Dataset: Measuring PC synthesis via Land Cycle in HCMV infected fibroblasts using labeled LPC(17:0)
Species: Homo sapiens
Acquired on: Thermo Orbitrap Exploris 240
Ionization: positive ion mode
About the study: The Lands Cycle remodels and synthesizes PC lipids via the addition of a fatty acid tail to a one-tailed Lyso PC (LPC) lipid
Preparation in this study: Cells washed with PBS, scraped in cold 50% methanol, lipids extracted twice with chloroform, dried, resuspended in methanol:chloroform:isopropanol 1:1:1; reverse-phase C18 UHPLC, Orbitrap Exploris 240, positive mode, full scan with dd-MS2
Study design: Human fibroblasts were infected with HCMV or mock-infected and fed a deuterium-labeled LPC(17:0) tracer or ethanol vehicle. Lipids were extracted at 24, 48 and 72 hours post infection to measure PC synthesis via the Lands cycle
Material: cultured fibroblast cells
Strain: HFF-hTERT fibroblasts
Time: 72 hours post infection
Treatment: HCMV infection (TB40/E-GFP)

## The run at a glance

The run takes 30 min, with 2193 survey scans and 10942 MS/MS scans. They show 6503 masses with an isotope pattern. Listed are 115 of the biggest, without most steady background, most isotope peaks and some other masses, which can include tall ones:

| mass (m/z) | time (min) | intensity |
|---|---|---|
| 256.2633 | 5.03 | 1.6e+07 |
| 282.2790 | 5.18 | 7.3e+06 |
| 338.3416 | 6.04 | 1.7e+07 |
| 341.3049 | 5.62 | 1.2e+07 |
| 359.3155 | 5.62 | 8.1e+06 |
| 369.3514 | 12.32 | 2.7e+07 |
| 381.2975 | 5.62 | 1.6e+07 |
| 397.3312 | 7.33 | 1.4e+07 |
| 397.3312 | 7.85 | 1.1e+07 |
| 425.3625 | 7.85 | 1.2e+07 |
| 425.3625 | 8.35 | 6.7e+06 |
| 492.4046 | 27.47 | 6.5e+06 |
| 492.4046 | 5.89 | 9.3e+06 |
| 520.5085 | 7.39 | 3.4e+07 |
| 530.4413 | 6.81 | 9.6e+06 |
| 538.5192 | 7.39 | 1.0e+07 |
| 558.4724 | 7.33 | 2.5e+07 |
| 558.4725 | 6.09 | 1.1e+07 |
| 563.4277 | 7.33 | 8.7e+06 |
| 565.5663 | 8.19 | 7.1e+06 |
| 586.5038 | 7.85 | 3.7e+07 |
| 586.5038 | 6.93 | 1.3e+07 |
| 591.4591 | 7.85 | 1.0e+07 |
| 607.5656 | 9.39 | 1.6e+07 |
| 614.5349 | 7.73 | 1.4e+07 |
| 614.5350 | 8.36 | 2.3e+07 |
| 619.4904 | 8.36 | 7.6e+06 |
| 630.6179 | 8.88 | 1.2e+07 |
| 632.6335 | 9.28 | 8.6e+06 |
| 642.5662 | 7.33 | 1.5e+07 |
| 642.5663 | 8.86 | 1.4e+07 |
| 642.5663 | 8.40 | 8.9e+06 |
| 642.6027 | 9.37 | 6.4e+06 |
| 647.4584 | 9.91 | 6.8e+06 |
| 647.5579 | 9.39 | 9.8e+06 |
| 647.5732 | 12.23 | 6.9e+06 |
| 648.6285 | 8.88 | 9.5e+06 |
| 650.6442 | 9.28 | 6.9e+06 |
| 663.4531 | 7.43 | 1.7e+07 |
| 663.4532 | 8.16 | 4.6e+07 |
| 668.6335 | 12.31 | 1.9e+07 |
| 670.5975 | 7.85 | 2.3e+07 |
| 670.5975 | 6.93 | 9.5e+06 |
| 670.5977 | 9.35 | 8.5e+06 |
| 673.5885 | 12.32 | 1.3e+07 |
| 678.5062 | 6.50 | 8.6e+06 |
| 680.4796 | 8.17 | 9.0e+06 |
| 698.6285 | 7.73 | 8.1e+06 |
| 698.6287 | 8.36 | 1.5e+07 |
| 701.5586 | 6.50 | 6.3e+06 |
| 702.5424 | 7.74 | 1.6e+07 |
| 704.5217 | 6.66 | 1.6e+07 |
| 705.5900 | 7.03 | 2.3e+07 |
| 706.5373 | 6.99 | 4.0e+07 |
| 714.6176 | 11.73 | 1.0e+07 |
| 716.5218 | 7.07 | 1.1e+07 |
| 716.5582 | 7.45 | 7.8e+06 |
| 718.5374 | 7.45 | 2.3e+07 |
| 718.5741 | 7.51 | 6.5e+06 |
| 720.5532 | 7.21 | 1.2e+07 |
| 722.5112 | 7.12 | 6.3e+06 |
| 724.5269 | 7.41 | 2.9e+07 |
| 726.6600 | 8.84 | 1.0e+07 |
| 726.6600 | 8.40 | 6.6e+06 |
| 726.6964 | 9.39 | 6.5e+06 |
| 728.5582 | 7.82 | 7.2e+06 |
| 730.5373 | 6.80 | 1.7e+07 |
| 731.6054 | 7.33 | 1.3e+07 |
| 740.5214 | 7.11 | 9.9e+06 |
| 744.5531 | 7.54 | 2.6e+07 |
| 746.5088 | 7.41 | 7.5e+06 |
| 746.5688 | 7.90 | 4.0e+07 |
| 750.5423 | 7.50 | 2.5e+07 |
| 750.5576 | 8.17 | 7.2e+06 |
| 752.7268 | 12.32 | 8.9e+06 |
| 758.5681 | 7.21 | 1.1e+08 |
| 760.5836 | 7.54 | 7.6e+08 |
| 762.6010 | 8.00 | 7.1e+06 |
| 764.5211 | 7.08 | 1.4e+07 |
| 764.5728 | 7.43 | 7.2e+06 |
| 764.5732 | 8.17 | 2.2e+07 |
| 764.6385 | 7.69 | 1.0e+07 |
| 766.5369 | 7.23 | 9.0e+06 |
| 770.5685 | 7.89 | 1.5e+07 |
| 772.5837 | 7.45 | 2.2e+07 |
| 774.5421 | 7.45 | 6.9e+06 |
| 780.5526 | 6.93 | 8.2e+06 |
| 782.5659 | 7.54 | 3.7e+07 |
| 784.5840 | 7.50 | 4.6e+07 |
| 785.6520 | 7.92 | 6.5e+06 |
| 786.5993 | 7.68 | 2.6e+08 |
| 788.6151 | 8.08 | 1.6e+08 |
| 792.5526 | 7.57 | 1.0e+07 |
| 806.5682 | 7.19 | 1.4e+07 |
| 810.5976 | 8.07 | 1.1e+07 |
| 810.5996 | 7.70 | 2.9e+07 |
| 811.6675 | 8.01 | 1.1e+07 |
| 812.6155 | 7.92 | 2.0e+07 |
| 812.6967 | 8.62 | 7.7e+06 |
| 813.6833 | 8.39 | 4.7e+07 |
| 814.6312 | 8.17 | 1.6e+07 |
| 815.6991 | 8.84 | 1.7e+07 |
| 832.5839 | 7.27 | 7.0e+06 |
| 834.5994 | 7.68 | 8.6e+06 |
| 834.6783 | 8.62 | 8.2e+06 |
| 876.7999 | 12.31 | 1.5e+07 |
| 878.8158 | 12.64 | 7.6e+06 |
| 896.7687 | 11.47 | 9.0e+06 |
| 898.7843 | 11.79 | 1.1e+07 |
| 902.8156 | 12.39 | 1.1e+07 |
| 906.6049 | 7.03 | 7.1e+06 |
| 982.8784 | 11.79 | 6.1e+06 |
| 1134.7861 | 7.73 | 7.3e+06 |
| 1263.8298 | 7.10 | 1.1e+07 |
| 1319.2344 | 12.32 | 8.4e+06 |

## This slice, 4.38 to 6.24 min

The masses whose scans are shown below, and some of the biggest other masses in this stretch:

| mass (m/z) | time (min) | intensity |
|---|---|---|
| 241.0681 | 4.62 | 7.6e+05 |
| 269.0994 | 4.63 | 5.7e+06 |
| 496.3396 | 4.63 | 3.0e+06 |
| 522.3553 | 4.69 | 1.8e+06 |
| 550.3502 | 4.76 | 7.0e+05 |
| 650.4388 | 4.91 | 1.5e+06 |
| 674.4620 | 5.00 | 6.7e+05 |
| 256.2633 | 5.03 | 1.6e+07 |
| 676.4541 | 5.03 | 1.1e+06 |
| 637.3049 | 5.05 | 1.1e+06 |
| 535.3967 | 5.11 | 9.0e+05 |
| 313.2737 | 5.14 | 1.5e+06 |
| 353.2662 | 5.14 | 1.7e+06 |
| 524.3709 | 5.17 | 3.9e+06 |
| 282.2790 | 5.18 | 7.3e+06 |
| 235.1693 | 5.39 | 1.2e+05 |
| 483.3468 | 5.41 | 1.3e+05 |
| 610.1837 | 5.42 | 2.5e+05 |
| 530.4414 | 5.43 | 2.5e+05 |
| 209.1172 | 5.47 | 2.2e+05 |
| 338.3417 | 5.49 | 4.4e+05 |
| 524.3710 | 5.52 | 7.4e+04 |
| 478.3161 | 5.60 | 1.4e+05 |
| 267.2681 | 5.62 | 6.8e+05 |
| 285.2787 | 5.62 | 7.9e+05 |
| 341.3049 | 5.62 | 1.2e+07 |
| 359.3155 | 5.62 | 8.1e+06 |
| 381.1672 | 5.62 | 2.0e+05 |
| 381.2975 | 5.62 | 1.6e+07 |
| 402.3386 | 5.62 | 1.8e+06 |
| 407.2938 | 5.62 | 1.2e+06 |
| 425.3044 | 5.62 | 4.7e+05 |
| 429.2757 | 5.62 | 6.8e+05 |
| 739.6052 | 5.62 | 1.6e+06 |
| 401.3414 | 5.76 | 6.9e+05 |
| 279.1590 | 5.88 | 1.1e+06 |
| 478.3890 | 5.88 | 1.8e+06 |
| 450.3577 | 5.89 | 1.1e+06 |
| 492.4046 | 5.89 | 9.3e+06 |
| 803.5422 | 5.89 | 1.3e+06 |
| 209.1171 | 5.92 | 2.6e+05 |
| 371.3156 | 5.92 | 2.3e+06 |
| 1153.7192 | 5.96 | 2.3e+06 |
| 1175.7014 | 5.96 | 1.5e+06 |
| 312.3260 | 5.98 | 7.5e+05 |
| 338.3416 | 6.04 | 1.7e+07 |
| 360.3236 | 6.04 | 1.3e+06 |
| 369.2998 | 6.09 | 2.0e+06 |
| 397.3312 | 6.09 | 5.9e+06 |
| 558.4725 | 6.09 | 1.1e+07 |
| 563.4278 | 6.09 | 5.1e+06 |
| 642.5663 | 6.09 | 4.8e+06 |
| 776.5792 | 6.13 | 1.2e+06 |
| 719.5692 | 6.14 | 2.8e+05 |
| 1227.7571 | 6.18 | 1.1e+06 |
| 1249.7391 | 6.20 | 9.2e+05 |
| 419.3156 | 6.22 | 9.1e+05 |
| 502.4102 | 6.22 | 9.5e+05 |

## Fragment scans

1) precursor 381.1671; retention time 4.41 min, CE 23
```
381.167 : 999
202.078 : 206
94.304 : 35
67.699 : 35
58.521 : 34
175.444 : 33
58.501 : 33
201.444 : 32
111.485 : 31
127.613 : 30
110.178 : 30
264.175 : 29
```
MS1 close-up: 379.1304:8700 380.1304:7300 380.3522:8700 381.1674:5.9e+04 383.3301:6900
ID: Tentative composition C21H26NaO5+. This ion alone may not settle the call.

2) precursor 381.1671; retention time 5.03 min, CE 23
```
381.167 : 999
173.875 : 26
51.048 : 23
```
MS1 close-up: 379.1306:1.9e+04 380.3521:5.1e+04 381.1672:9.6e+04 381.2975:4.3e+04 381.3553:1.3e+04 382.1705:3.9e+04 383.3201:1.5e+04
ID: Tentative composition C21H26NaO5+. This ion alone may not settle the call.

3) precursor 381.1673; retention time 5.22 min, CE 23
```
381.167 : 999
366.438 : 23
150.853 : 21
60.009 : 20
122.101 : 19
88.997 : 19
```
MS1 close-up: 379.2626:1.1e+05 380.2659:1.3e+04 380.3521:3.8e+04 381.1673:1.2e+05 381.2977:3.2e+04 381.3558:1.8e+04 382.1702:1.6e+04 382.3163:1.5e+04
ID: Tentative composition C21H26NaO5+. This ion alone may not settle the call.

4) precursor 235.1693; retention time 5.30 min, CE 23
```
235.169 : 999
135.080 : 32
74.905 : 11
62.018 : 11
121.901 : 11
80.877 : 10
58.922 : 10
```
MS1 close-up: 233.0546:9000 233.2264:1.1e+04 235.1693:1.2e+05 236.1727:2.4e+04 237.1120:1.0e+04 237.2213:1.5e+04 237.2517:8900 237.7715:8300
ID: Tentative composition C15H23O2+.

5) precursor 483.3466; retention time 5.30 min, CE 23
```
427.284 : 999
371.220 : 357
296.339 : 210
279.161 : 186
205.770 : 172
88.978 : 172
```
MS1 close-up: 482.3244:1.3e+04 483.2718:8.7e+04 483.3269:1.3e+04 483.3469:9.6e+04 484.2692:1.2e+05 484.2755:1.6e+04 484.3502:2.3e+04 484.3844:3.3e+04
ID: Tentative composition C31H47O4+. The spectrum may be mixed.

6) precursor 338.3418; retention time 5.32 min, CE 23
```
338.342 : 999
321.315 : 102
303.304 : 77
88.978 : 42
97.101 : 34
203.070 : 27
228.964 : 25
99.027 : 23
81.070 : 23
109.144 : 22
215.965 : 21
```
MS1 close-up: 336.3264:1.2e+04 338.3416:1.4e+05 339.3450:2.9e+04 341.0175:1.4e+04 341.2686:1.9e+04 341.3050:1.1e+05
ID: Ion formula C22H44NO+; adduct and structure open. Estimated probability 0.98.
Peak formulas, by exact mass:
  338.342: precursor
  321.315: C22H41O+ (loss of NH3)
  303.304: C22H39+ (loss of H2O + NH3)
  97.101: C7H13+
  81.070: C6H9+

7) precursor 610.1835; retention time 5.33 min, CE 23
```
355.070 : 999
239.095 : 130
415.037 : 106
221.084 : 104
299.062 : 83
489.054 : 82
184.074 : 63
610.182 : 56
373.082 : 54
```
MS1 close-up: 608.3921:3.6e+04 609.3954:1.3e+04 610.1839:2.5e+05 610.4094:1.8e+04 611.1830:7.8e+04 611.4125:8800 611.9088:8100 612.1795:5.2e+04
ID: Likely siloxane background ion. Estimated probability 0.95.

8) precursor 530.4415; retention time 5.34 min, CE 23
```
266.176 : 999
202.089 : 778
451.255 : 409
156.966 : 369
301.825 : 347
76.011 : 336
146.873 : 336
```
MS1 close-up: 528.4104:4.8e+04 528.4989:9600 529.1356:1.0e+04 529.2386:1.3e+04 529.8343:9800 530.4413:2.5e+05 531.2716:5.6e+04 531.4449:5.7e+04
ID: Tentative composition C30H60NO6+. This scan alone may not settle the call. Much of the strong signal is not assigned to this ion.

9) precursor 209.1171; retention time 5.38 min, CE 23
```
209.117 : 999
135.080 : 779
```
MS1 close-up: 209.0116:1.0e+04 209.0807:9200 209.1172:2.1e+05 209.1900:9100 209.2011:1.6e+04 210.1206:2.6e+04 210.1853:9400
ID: Ion formula C12H17O3+; adduct and structure open. Estimated probability 0.96.
Peak formulas, by exact mass:
  209.117: precursor
  135.080: C9H11O+ (loss of C3H6O2)

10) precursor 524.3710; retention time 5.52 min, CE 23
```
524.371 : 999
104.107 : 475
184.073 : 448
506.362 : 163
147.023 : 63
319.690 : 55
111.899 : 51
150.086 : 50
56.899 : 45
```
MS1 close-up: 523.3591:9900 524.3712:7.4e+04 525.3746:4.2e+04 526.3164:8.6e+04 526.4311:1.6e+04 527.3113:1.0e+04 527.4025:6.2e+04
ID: Fragments are those of a lysophosphatidylcholine. Mass fits LPC 18:0, C26H54NO7P, as [M+H]+. The spectrum gives chain length, not branching or attachment site.
Peak formulas, by exact mass:
  524.371: precursor
  506.362: C26H53NO6P+ (loss of H2O)
  184.073: C5H15NO4P+
  104.107: C5H14NO+

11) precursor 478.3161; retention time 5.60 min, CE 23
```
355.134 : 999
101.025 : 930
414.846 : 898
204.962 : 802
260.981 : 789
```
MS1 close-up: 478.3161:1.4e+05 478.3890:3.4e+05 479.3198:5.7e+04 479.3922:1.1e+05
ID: Tentative composition C27H44NO6+. Much of the strong signal is not assigned to this ion. The spectrum may be mixed.

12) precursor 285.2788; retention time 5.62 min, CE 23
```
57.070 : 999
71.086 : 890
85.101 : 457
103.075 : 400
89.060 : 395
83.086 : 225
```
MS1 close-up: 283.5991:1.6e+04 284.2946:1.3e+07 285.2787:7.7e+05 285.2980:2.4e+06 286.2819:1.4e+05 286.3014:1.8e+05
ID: Ion formula C18H37O2+; adduct and structure open. Estimated probability 1.00. Class: Fatty Acyls. May be an in-source fragment.
Peak formulas, by exact mass:
  103.075: C5H11O2+
  85.101: C6H13+
  83.086: C6H11+
  71.086: C5H11+
  57.070: C4H9+

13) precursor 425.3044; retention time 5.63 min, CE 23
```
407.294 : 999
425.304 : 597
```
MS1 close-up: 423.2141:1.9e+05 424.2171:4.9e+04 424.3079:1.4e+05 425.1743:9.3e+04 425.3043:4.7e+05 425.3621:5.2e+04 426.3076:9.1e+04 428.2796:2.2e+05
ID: Tentative composition C28H41O3+. Estimated probability 0.51.
Peak formulas, by exact mass:
  425.304: precursor
  407.294: C28H39O2+ (loss of H2O)

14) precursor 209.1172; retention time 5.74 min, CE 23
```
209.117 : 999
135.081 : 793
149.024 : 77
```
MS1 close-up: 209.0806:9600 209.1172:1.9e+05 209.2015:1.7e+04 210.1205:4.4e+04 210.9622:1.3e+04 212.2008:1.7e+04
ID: Ion formula C12H17O3+; adduct and structure open. Estimated probability 0.95.
Peak formulas, by exact mass:
  209.117: precursor
  135.081: C9H11O+ (loss of C3H6O2)

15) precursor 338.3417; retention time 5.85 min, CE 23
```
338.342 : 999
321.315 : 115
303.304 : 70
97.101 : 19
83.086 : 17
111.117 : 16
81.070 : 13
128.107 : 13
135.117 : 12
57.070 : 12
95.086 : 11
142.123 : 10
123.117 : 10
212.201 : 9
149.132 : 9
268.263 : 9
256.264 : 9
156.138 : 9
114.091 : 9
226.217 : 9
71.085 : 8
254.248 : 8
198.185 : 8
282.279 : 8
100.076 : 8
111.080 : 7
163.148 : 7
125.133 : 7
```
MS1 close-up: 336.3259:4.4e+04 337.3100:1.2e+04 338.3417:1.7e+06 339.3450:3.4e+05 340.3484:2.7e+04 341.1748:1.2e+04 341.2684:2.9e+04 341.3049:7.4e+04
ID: Likely formula C22H43NO ([M+H]+, ion C22H44NO+). Estimated probability 1.00. Class: Fatty Acyls.
Peak formulas, by exact mass:
  338.342: precursor
  321.315: C22H41O+ (loss of NH3)
  303.304: C22H39+ (loss of H2O + NH3)
  282.279: C18H36NO+ (loss of C4H8)
  268.263: C17H34NO+ (loss of C5H10)
  256.264: C16H34NO+ (loss of C6H10)
  254.248: C16H32NO+ (loss of C6H12)
  226.217: C14H28NO+
  212.201: C13H26NO+
  198.185: C12H24NO+
  163.148: C12H19+
  156.138: C9H18NO+
  149.132: C11H17+
  142.123: C8H16NO+
  135.117: C10H15+
  128.107: C7H14NO+
  125.133: C9H17+
  123.117: C9H15+
  114.091: C6H12NO+
  111.117: C8H15+
  111.080: C7H11O+
  100.076: C5H10NO+
  97.101: C7H13+
  95.086: C7H11+
  83.086: C6H11+
  81.070: C6H9+
  71.085: C5H11+
  57.070: C4H9+

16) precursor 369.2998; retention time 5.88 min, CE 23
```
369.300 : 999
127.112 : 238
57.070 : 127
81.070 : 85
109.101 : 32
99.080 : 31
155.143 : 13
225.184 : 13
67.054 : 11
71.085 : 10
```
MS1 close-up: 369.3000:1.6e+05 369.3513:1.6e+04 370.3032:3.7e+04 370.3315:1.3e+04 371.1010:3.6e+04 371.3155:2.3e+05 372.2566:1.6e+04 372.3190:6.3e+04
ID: Ion formula C22H41O4+; adduct and structure open. Estimated probability 1.00. Class: Fatty Acyls.
Peak formulas, by exact mass:
  369.300: precursor
  225.184: C14H25O2+
  155.143: C10H19O+
  127.112: C8H15O+
  109.101: C8H13+
  99.080: C6H11O+
  81.070: C6H9+
  71.085: C5H11+
  67.054: C5H7+
  57.070: C4H9+

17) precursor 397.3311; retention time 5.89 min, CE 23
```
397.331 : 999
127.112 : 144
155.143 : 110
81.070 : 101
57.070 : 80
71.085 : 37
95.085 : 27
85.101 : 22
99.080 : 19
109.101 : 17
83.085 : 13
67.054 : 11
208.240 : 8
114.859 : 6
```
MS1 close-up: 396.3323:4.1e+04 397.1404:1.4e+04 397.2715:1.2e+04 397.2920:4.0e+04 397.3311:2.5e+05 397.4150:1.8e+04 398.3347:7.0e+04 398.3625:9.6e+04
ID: Ion formula C24H45O4+; adduct and structure open. Estimated probability 0.99. Class: Fatty Acyls.
Peak formulas, by exact mass:
  397.331: precursor
  155.143: C10H19O+
  127.112: C8H15O+
  109.101: C8H13+
  99.080: C6H11O+
  95.085: C7H11+
  85.101: C6H13+
  83.085: C6H11+
  81.070: C6H9+
  71.085: C5H11+
  67.054: C5H7+
  57.070: C4H9+

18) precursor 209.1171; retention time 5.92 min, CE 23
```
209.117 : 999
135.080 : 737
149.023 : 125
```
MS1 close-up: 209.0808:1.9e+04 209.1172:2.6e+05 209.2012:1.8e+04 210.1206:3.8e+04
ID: Ion formula C12H17O3+; adduct and structure open. Estimated probability 0.97.
Peak formulas, by exact mass:
  209.117: precursor
  135.080: C9H11O+ (loss of C3H6O2)

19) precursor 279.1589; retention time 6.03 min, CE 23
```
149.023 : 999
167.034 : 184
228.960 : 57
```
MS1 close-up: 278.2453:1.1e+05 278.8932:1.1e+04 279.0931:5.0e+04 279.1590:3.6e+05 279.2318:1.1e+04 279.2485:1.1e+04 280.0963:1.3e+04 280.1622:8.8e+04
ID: Ion formula C16H23O4+; adduct and structure open. Estimated probability 1.00. Class: Benzene and substituted derivatives.
Peak formulas, by exact mass:
  167.034: C8H7O4+
  149.023: C8H5O3+

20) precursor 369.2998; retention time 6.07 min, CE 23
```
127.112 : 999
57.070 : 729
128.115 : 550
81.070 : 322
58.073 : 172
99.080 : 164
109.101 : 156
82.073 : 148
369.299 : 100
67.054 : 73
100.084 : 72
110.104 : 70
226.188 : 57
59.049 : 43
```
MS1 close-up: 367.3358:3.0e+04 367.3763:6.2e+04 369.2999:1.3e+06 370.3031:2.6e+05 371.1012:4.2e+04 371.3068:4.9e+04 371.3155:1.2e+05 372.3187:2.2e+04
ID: Ion formula C22H41O4+; adduct and structure open. Estimated probability 0.96. Class: Fatty Acyls.
Peak formulas, by exact mass:
  369.299: precursor
  127.112: C8H15O+
  109.101: C8H13+
  99.080: C6H11O+
  81.070: C6H9+
  67.054: C5H7+
  59.049: C3H7O+
  57.070: C4H9+

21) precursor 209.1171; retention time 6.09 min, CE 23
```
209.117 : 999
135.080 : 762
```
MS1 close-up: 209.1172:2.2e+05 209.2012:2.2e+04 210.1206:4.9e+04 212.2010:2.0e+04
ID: Ion formula C12H17O3+; adduct and structure open. Estimated probability 0.99.
Peak formulas, by exact mass:
  209.117: precursor
  135.080: C9H11O+ (loss of C3H6O2)

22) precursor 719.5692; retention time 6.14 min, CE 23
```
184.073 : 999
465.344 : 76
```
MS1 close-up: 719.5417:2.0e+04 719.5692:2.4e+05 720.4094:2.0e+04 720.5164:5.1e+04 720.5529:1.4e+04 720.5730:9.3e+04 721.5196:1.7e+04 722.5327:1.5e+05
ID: Likely formula C39H79N2O7P ([M+H]+, ion C39H80N2O7P+). Estimated probability 0.90.
Peak formulas, by exact mass:
  465.344: C23H50N2O5P+
  184.073: C5H15NO4P+

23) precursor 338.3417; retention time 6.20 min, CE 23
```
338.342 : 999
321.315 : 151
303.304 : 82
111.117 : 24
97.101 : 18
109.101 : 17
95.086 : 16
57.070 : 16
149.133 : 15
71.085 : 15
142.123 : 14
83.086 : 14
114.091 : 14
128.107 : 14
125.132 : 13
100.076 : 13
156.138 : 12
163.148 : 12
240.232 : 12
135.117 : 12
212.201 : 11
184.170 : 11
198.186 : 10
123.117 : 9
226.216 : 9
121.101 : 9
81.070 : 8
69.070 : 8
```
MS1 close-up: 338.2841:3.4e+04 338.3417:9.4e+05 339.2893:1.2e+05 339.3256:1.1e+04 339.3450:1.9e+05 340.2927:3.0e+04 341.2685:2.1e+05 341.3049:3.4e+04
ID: Ion formula C22H44NO+; adduct and structure open. Estimated probability 1.00. Class: Fatty Acyls.
Peak formulas, by exact mass:
  338.342: precursor
  321.315: C22H41O+ (loss of NH3)
  303.304: C22H39+ (loss of H2O + NH3)
  240.232: C15H30NO+ (loss of C7H14)
  226.216: C14H28NO+
  212.201: C13H26NO+
  198.186: C12H24NO+
  184.170: C11H22NO+
  163.148: C12H19+
  156.138: C9H18NO+
  149.133: C11H17+
  142.123: C8H16NO+
  135.117: C10H15+
  128.107: C7H14NO+
  125.132: C9H17+
  123.117: C9H15+
  121.101: C9H13+
  114.091: C6H12NO+
  111.117: C8H15+
  109.101: C8H13+
  100.076: C5H10NO+
  97.101: C7H13+
  95.086: C7H11+
  83.086: C6H11+
  81.070: C6H9+
  71.085: C5H11+
  69.070: C5H9+
  57.070: C4H9+

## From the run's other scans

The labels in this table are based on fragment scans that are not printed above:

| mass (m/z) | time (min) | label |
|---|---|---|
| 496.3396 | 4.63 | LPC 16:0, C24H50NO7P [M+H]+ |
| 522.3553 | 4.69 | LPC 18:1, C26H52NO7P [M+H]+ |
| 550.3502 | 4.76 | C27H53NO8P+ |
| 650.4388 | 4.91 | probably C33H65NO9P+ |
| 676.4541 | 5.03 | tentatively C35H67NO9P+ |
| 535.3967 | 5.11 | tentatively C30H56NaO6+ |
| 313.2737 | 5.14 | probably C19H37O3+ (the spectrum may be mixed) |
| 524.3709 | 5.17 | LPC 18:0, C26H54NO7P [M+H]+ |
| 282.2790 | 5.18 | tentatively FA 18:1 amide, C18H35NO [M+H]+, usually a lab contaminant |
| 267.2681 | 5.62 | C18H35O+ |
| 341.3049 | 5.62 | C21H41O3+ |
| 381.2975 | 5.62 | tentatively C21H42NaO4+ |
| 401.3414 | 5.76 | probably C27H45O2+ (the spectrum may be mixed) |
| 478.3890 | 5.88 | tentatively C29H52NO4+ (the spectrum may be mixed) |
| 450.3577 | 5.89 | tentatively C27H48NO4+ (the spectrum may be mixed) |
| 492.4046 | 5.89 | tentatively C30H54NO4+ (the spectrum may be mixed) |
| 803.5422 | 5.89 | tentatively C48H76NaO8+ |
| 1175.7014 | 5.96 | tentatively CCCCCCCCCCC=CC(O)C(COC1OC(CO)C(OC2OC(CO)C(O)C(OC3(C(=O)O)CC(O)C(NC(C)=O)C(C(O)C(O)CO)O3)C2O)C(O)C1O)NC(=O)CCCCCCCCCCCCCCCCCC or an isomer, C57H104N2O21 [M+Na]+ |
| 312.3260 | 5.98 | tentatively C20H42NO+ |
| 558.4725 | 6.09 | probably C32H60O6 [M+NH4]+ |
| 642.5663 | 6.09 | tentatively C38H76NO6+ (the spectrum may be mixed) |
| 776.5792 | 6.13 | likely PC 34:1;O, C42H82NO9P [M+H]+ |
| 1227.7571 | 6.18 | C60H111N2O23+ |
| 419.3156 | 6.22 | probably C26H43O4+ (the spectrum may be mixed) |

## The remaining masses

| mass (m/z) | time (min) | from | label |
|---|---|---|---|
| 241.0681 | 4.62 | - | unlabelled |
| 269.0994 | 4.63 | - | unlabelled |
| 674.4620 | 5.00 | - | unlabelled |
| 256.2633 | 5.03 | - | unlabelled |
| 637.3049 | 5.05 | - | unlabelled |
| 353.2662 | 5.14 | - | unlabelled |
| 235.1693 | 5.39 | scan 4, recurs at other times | tentatively C15H23O2+ (perhaps background, or a peak's tail) |
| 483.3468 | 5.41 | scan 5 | tentatively C31H47O4+ (the spectrum may be mixed) |
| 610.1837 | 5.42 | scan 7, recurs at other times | probably a siloxane background ion (perhaps background, or a peak's tail) |
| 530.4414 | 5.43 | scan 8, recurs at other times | tentatively C30H60NO6+ (the spectrum may be mixed) (perhaps background, or a peak's tail) |
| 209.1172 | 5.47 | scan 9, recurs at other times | C12H17O3+ (perhaps background, or a peak's tail) |
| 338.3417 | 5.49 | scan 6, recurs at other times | C22H44NO+ (perhaps background, or a peak's tail) |
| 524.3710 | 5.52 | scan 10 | LPC 18:0, C26H54NO7P [M+H]+ |
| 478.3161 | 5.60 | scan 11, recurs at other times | tentatively C27H44NO6+ (the spectrum may be mixed) (perhaps background, or a peak's tail) |
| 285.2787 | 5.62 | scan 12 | C18H37O2+ |
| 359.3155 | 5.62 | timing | probably [M+H]+ of the molecule that gives 381.2975 (tentatively C21H42O4) |
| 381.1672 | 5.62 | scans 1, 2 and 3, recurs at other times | tentatively C21H26NaO5+ (perhaps background, or a peak's tail) |
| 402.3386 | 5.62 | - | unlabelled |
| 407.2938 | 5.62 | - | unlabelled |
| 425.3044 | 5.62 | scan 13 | tentatively C28H41O3+ |
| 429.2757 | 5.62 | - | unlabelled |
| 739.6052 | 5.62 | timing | probably [2M+Na]+ of the molecule that gives 381.2975 (tentatively C21H42O4) |
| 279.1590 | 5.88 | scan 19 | C16H23O4+ |
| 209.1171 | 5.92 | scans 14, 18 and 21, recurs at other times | C12H17O3+ (perhaps background, or a peak's tail) |
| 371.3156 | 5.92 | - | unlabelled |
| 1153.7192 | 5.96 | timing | probably [M+H]+ of the molecule that gives 1175.7014 (C57H104N2O21) |
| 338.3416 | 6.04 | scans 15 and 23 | probably C22H43NO [M+H]+ |
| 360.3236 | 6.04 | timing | probably [M+Na]+ of the molecule that gives 338.3416 (C22H43NO) |
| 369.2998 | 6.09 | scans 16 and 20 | C22H41O4+ |
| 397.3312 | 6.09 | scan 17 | C24H45O4+ |
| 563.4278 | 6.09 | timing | probably [M+Na]+ of the molecule that gives 558.4725 (C32H60O6) |
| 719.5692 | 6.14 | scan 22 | probably C39H79N2O7P [M+H]+ |
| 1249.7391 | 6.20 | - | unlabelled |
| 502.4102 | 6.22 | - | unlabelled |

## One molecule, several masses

- At 5.62 min, 3 masses probably come from one molecule, C21H42O4: 381.2975 [M+Na]+, 359.3155 [M+H]+ and 739.6052 [2M+Na]+.
- At 5.96 min, 2 masses probably come from one molecule, tentatively CCCCCCCCCCC=CC(O)C(COC1OC(CO)C(OC2OC(CO)C(O)C(OC3(C(=O)O)CC(O)C(NC(C)=O)C(C(O)C(O)CO)O3)C2O)C(O)C1O)NC(=O)CCCCCCCCCCCCCCCCCC or an isomer (C57H104N2O21): 1175.7014 [M+Na]+ and 1153.7192 [M+H]+.
- At 6.04 min, 2 masses probably come from one molecule, C22H43NO: 338.3416 [M+H]+ and 360.3236 [M+Na]+.
- At 6.09 min, 2 masses probably come from one molecule, C32H60O6: 558.4725 [M+NH4]+ and 563.4278 [M+Na]+.